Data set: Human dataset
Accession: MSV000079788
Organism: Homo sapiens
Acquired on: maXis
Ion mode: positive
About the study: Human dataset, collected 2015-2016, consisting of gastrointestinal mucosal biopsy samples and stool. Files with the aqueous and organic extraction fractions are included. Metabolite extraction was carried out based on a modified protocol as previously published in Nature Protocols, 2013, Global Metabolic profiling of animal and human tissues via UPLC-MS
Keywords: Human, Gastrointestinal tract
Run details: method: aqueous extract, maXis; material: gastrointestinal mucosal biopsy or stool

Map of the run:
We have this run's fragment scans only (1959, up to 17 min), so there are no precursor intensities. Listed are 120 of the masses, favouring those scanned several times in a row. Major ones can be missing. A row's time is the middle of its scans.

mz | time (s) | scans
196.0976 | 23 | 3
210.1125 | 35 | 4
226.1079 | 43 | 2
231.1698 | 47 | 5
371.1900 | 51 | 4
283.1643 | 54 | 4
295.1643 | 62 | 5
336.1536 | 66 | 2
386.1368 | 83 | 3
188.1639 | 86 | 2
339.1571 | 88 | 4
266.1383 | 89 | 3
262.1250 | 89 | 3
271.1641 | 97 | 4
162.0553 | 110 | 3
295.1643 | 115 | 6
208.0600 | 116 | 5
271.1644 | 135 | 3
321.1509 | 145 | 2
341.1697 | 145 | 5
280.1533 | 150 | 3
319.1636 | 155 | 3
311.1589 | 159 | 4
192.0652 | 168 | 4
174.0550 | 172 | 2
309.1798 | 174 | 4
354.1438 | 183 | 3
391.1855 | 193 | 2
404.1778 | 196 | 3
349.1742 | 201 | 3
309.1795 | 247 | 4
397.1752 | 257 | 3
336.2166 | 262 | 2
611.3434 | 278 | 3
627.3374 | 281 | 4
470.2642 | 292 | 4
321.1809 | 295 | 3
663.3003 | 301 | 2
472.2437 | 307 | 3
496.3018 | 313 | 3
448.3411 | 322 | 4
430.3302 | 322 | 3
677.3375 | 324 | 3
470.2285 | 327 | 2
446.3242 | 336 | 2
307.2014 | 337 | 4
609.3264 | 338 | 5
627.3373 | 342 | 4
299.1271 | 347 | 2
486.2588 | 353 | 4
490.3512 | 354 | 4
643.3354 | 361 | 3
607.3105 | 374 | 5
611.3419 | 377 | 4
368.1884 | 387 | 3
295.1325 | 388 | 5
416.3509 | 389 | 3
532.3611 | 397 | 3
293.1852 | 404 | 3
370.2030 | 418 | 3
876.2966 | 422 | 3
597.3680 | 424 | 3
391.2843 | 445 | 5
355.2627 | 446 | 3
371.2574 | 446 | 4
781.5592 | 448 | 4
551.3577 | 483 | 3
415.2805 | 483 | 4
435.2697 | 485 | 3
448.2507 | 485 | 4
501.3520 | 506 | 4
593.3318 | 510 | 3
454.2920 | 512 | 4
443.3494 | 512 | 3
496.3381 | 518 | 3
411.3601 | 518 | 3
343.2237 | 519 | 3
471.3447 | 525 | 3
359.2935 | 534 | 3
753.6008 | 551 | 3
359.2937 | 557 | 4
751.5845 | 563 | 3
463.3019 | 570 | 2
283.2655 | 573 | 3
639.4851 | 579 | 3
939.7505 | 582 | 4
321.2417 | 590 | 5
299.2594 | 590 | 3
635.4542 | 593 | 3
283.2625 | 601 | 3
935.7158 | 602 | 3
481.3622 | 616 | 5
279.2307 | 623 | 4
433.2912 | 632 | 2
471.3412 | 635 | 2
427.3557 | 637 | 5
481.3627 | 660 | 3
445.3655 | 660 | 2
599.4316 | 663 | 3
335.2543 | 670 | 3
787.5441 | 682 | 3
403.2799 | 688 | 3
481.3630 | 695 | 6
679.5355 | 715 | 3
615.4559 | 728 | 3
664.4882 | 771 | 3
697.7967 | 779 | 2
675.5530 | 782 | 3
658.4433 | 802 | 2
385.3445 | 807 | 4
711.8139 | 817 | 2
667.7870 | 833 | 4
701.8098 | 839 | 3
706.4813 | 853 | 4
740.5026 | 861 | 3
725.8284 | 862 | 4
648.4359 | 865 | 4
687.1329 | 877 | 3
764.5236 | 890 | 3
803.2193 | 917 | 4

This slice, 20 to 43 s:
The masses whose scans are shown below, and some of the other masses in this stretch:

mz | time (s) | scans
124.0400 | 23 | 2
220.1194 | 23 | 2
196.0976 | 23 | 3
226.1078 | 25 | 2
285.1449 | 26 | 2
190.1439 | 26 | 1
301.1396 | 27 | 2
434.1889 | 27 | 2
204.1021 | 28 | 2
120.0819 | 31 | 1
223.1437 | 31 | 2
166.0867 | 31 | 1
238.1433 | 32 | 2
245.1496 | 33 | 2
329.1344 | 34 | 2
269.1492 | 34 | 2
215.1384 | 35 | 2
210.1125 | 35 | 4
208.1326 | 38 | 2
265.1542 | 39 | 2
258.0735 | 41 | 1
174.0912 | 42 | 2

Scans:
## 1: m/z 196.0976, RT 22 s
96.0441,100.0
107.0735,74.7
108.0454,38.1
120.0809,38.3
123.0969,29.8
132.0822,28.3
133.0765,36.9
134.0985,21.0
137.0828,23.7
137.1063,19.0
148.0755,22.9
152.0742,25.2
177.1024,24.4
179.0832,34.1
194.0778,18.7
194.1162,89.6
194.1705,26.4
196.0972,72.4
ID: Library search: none. Formula: undetermined. Neutral losses: CH2O2 + H2O to 132.0822. By mass alone: 120.0809 C8H10N+. Possible markers: 120.0809 (phenylalanine immonium).

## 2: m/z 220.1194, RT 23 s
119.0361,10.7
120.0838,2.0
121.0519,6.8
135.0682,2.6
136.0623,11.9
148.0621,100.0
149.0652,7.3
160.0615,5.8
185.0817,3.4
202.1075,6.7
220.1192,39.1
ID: Tentatively Zeatin, CC(=CCNc1nc[nH]c2ncnc1-2)CO (C10H13N5O, [M+H]+). Estimated probability 0.58.
Chance of each structure for C10H13N5O [M+H]+:
Zeatin, CC(=CCNc1nc[nH]c2ncnc1-2)CO 58%
3-ethyl-1-(7H-purin-6-yl)azetidin-3-ol, CCC1(O)CN(c2ncnc3nc[nH]c23)C1 9%
none of these 33%
Peak assignments:
119.0361 C7H5NO+•
136.0623 C5H6N5+ (C5H8O lost)
148.0621 C6H6N5+ (C4H8O lost)
160.0615 C7H6N5+ (C3H8O lost)
202.1075 C10H12N5+ (H2O lost)
220.1192 C10H14N5O+ (precursor)

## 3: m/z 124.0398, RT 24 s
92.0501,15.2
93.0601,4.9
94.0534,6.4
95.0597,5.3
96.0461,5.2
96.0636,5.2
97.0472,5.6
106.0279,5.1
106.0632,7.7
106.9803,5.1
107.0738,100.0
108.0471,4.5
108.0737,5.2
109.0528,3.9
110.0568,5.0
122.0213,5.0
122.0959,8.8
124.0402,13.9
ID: Composition C6H6NO2+; not identified further. Some main peaks are unassigned, so the spectrum may be mixed.

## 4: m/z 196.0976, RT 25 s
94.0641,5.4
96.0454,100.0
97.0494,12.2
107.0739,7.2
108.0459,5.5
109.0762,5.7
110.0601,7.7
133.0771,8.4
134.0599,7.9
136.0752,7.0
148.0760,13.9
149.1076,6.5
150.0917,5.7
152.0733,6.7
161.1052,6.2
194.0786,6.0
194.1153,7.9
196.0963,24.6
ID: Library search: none. Formula: undetermined. By mass alone: 150.0917 C9H12NO+, 110.0601 C6H8NO+, 94.0641 C6H8N+.

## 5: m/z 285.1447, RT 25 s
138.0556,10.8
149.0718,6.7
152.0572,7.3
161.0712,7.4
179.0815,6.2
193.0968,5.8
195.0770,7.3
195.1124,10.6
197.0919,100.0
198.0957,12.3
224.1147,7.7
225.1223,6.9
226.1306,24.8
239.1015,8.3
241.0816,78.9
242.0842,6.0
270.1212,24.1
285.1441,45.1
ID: Formula C13H20N2O5, ion [M+H]+. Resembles Palythene (CC=CNC1=C(OC)C(=NCC(=O)O)CC(O)(CO)C1) but not peak for peak; possibly an isomer. The isomer CCC=NC1=C(OC)C(=NCC(=O)O)CC(O)(CO)C1 fits about as well.
Peak assignments:
138.0556 C7H8NO2+
179.0815 C9H11N2O2+
195.1124 C10H15N2O2+ (C3H6O3 lost)
197.0919 C9H13N2O3+ (C4H8O2 lost)
226.1306 C11H18N2O3+•
239.1015 C11H15N2O4+ (C2H6O lost)
241.0816 C10H13N2O5+ (C3H8 lost)
270.1212 C12H18N2O5+•
285.1441 C13H21N2O5+ (precursor)

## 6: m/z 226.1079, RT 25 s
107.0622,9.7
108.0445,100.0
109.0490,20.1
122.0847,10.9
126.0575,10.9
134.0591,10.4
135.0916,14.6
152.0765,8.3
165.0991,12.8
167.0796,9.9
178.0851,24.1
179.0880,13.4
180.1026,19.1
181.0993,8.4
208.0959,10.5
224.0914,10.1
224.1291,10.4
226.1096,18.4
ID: Likely formula C11H15NO4 ([M+H]+, ion C11H16NO4+). This scan alone may not settle the call. Estimated probability 0.75.
Chance of each structure for C11H15NO4 [M+H]+:
CCOc1ccc(NC(=O)C(O)CO)cc1 (in silico) 9%
N-[4-(2,3-dihydroxypropoxy)phenyl]acetamide, CC(=O)Nc1ccc(OCC(O)CO)cc1 4%
CC(O)C(=O)Nc1ccc(OCCO)cc1 (in silico) 3%
none of these 84%
Peak assignments:
108.0445 C6H6NO+
134.0591 C8H8NO+ (C3H8O3 lost)
178.0851 C10H12NO2+ (CH4O2 lost)
180.1026 C10H14NO2+ (CH2O2 lost)
208.0959 C11H14NO3+ (H2O lost)
226.1096 C11H16NO4+ (precursor)

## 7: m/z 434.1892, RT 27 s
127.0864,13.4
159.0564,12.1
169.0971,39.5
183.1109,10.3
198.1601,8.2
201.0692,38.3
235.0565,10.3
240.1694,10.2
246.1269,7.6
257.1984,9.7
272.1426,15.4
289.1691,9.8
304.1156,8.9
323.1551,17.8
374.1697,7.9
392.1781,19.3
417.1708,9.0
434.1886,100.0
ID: Likely formula C17H31N5O4S2 ([M+H]+, ion C17H32N5O4S2+). Estimated probability 0.81.
Peak assignments:
127.0864 C6H11N2O+
169.0971 C8H13N2O2+
183.1109 C7H13N5O+•
198.1601 C10H20N3O+
240.1694 C12H22N3O2+
246.1269 C10H20N3O2S+
272.1426 C12H22N3O2S+
289.1691 C12H25N4O2S+
304.1156 C12H22N3O2S2+
392.1781 C15H30N5O3S2+ (C2H2O lost)
434.1886 C17H32N5O4S2+ (precursor)

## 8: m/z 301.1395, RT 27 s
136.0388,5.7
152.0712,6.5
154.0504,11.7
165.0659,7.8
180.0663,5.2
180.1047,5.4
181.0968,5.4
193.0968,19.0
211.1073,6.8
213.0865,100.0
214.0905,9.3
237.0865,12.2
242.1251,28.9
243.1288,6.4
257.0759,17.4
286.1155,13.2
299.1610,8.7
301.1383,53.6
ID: Likely formula C13H20N2O6 ([M+H]+, ion C13H21N2O6+). Estimated probability 0.91.
Chance of each structure for C13H20N2O6 [M+H]+:
COC1=C(NC=CCO)CC(O)(CO)CC1=NCC(=O)O (in silico) 8%
CC=CNC1=C(OC)C(=NCC(=O)O)C(O)C(O)(CO)C1 (in silico) 3%
none of these 89%
Peak assignments:
136.0388 C7H6NO2+
152.0712 C8H10NO2+
154.0504 C7H8NO3+
165.0659 C8H9N2O2+
180.0663 C9H10NO3+
181.0968 C9H13N2O2+
193.0968 C10H13N2O2+
211.1073 C10H15N2O3+ (C3H6O3 lost)
213.0865 C9H13N2O4+ (C4H8O2 lost)
237.0865 C11H13N2O4+
242.1251 C11H18N2O4+•
257.0759 C10H13N2O6+ (C3H8 lost)
286.1155 C12H18N2O6+•
301.1383 C13H21N2O6+ (precursor)

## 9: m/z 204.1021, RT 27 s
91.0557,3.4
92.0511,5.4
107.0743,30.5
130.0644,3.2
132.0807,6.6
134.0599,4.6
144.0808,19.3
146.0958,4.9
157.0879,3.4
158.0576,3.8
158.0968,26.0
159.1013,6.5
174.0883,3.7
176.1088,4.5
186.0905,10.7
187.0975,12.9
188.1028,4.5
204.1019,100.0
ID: Composition C12H14NO2+; not identified further. Estimated probability 0.99.
Chance of each structure for C12H13NO2 [M+H]+:
Cc1ccc(Cc2ccc(CO)o2)cn1 (in silico) 11%
none of these 89%
Peak assignments:
130.0644 C9H8N+ (C3H6O2 lost)
132.0807 C9H10N+ (C3H4O2 lost)
134.0599 C8H8NO+ (C4H6O lost)
144.0808 C10H10N+ (C2H4O2 lost)
146.0958 C10H12N+ (C2H2O2 lost)
157.0879 C11H11N+•
158.0968 C11H12N+ (CH2O2 lost)
186.0905 C12H12NO+ (H2O lost)
204.1019 C12H14NO2+ (precursor)

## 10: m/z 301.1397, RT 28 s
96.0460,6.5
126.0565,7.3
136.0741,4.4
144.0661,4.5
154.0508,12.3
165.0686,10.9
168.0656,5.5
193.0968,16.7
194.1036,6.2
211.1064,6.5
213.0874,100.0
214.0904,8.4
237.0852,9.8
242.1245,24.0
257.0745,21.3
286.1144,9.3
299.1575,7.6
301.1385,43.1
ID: Likely formula C13H20N2O6 ([M+H]+, ion C13H21N2O6+). This scan alone may not settle the call. Estimated probability 0.90.
Chance of each structure for C13H20N2O6 [M+H]+:
COC1=C(NC=CCO)CC(O)(CO)CC1=NCC(=O)O (in silico) 7%
CC=CNC1=C(OC)C(=NCC(=O)O)C(O)C(O)(CO)C1 (in silico) 3%
none of these 90%
Peak assignments:
144.0661 C6H10NO3+
168.0656 C8H10NO3+
193.0968 C10H13N2O2+
211.1064 C10H15N2O3+ (C3H6O3 lost)
213.0874 C9H13N2O4+ (C4H8O2 lost)
242.1245 C11H18N2O4+•
301.1385 C13H21N2O6+ (precursor)

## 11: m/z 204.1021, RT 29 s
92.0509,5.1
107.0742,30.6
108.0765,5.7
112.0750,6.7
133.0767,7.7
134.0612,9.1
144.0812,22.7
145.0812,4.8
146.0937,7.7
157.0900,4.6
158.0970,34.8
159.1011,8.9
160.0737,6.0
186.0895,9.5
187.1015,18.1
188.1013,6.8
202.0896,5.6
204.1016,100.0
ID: Composition C12H14NO2+; not identified further. This scan alone may not settle the call.

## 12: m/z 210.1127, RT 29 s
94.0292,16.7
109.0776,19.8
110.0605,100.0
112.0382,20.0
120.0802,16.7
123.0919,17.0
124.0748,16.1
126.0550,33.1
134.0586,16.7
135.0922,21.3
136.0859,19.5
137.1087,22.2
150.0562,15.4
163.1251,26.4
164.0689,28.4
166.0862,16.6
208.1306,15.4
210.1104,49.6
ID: Ion formula probably C11H16NO3+.

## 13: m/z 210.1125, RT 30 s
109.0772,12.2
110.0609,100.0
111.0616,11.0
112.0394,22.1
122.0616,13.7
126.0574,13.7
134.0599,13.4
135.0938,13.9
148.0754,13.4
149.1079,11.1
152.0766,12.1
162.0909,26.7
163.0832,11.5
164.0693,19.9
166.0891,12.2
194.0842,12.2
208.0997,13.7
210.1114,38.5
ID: Ion formula probably C11H16NO3+.

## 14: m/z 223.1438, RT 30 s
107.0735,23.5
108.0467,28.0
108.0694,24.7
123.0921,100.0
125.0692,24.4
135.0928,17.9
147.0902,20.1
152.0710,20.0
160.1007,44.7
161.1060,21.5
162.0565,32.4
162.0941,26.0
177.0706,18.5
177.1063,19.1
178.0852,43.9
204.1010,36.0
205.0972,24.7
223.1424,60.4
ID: Ion formula probably C12H19N2O2+.

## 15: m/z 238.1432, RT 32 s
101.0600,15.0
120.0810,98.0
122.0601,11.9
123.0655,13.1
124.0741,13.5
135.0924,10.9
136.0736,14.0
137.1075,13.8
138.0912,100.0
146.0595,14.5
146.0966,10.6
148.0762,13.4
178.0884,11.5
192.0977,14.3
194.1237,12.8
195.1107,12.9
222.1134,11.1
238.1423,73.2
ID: Composition C13H20NO3+; not identified further. Estimated probability 0.95.
Chance of each structure:
3-tigloyloxy-6-(2'-hydroxy)-tropane, CC=C(C)C(=O)OC1CC2C(O)C(O)C(C1)N2C as [M+H-H2O]+ 5%
CC=C(C)C(=O)OCC1=CCC2CCC(O)N12 as [M+H]+ 4%
7-Angelylretronecine, CC=C(C)C(=O)OC1CCN2CC=C(CO)C12 as [M+H]+ 4%
none of these 87%
Peak assignments:
101.0600 C5H9O2+
120.0810 C8H10N+
122.0601 C7H8NO+
138.0912 C8H12NO+
146.0966 C10H12N+ (C3H8O3 lost)
148.0762 C9H10NO+ (C4H10O2 lost)
222.1134 C12H16NO3+ (CH4 lost)
238.1423 C13H20NO3+ (precursor)

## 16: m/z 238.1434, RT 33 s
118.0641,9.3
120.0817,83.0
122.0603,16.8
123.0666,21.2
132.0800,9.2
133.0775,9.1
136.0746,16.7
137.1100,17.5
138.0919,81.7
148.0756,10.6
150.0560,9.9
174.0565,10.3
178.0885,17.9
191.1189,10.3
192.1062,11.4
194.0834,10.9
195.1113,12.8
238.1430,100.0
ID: Ion formula probably C13H20NO3+.

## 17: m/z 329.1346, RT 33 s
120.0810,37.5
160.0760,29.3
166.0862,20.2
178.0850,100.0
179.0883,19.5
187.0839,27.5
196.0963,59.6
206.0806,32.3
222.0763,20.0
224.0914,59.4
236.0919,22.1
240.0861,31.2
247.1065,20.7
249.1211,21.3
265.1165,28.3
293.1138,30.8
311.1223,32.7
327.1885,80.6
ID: Likely formula C14H20N2O7 ([M+H]+, ion C14H21N2O7+). Estimated probability 0.85.
Peak assignments:
120.0810 C8H10N+
160.0760 C10H10NO+
166.0862 C9H12NO2+
178.0850 C10H12NO2+
196.0963 C10H14NO3+
206.0806 C11H12NO3+
222.0763 C11H12NO4+
224.0914 C11H14NO4+
236.0919 C12H14NO4+ (C2H7NO3 lost)
240.0861 C11H14NO5+ (C3H7NO2 lost)
247.1065 C13H15N2O3+
265.1165 C13H17N2O4+ (CH2O2 + H2O lost)
293.1138 C14H17N2O5+ (2 H2O lost)
311.1223 C14H19N2O6+ (H2O lost)

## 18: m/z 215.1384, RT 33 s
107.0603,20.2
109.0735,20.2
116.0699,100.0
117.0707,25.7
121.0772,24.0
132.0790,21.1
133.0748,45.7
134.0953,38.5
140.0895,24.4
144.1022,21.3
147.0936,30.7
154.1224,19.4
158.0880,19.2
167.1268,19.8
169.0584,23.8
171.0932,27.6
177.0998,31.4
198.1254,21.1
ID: Ion formula probably C10H19N2O3+.

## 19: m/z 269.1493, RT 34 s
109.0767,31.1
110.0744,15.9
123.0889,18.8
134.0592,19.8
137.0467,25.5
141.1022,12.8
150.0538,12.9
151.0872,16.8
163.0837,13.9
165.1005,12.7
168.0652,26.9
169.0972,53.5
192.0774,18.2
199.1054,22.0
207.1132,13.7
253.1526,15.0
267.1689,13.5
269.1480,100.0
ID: Likely formula C13H20N2O4 ([M+H]+, ion C13H21N2O4+). This scan alone may not settle the call. Estimated probability 0.71.
Peak assignments:
109.0767 C6H9N2+
134.0592 C8H8NO+
137.0467 C7H7NO2+•
141.1022 C7H13N2O+
150.0538 C8H8NO2+
151.0872 C8H11N2O+
168.0652 C8H10NO3+
169.0972 C8H13N2O2+
192.0774 C11H12O3+•
207.1132 C11H15N2O2+ (C2H6O2 lost)
269.1480 C13H21N2O4+ (precursor)

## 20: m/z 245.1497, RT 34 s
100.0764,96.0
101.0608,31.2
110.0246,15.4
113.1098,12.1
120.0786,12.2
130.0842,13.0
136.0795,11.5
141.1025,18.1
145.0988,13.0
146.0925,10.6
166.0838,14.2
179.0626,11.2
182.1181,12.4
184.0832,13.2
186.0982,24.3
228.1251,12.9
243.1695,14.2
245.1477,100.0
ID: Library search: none. Formula: undetermined. By mass alone: 141.1025 C7H13N2O+, 100.0764 C5H10NO+.

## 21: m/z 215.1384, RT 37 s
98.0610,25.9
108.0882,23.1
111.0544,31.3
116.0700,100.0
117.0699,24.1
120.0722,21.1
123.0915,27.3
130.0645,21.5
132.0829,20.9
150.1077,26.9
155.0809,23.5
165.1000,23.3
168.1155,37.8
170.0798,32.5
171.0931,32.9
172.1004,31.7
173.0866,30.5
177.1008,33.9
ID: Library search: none. Formula: undetermined. By mass alone: 123.0915 C7H11N2+, 116.0700 C5H10NO2+, 111.0544 C5H7N2O+.

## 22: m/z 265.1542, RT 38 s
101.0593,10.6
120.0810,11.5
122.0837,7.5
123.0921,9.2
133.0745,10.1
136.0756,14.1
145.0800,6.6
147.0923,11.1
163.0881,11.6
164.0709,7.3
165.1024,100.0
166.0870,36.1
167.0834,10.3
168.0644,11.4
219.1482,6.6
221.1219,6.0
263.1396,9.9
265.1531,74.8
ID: Composition C14H21N2O3+; not identified further. Estimated probability 0.95.
Peak assignments:
101.0593 C5H9O2+
120.0810 C8H10N+
123.0921 C7H11N2+
136.0756 C8H10NO+
147.0923 C9H11N2+
164.0709 C9H10NO2+
165.1024 C9H13N2O+
166.0870 C9H12NO2+ (C5H9NO lost)
168.0644 C8H10NO3+ (C6H11N lost)
219.1482 C13H19N2O+ (CH2O2 lost)
265.1531 C14H21N2O3+ (precursor)

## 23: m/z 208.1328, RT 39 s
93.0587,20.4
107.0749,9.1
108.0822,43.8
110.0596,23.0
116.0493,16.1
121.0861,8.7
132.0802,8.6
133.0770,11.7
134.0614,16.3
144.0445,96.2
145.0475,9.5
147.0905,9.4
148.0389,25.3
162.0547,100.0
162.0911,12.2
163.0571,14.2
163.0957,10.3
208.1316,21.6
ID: Composition C12H18NO2+; not identified further. This scan alone may not settle the call. Some main peaks are unassigned, so the spectrum may be mixed.

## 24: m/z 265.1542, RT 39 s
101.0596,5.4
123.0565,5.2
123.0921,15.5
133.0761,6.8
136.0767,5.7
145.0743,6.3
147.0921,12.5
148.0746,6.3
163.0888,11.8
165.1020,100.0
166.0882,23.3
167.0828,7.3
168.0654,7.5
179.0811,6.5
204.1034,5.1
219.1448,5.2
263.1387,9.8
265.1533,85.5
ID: Ion formula probably C14H21N2O3+. Estimated probability 0.83.
Peak assignments:
101.0596 C5H9O2+
123.0921 C7H11N2+
133.0761 C8H9N2+
147.0921 C9H11N2+
148.0746 C9H10NO+
165.1020 C9H13N2O+
168.0654 C8H10NO3+ (C6H11N lost)
179.0811 C9H11N2O2+ (C5H10O lost)
265.1533 C14H21N2O3+ (precursor)

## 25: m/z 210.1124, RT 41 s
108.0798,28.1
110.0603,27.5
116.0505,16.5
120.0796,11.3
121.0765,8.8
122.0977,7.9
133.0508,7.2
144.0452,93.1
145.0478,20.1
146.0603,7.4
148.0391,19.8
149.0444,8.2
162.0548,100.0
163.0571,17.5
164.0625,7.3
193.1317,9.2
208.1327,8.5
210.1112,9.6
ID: Likely formula C11H15NO3 ([M+H]+, ion C11H16NO3+). Estimated probability 0.71.
Peak assignments:
108.0798 C7H10N+
110.0603 C6H8NO+
144.0452 C9H6NO+
146.0603 C9H8NO+
148.0391 C8H6NO2+
162.0548 C9H8NO2+
210.1112 C11H16NO3+ (precursor)

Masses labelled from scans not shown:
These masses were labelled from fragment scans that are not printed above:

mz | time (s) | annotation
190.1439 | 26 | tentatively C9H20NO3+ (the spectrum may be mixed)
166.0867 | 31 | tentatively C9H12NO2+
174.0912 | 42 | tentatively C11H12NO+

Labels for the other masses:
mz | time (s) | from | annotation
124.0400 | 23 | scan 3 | probably C6H6NO2+ (the spectrum may be mixed)
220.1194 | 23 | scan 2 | tentatively Zeatin, C10H13N5O [M+H]+
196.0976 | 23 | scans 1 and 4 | unknown
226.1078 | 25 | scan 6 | probably C11H15NO4 [M+H]+
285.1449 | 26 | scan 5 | tentatively Palythene or an isomer, C13H20N2O5 [M+H]+
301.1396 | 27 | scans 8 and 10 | probably C13H20N2O6 [M+H]+
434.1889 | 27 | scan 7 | probably C17H31N5O4S2 [M+H]+
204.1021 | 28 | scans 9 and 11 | C12H14NO2+
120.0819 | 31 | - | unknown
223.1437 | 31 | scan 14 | tentatively C12H19N2O2+
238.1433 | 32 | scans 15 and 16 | C13H20NO3+
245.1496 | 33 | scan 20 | unknown
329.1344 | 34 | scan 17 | probably C14H20N2O7 [M+H]+
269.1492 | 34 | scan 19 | probably C13H20N2O4 [M+H]+
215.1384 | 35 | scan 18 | tentatively C10H19N2O3+
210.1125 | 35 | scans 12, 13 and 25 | probably C11H15NO3 [M+H]+
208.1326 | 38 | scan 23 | probably C12H18NO2+ (the spectrum may be mixed)
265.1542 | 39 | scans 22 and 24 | C14H21N2O3+
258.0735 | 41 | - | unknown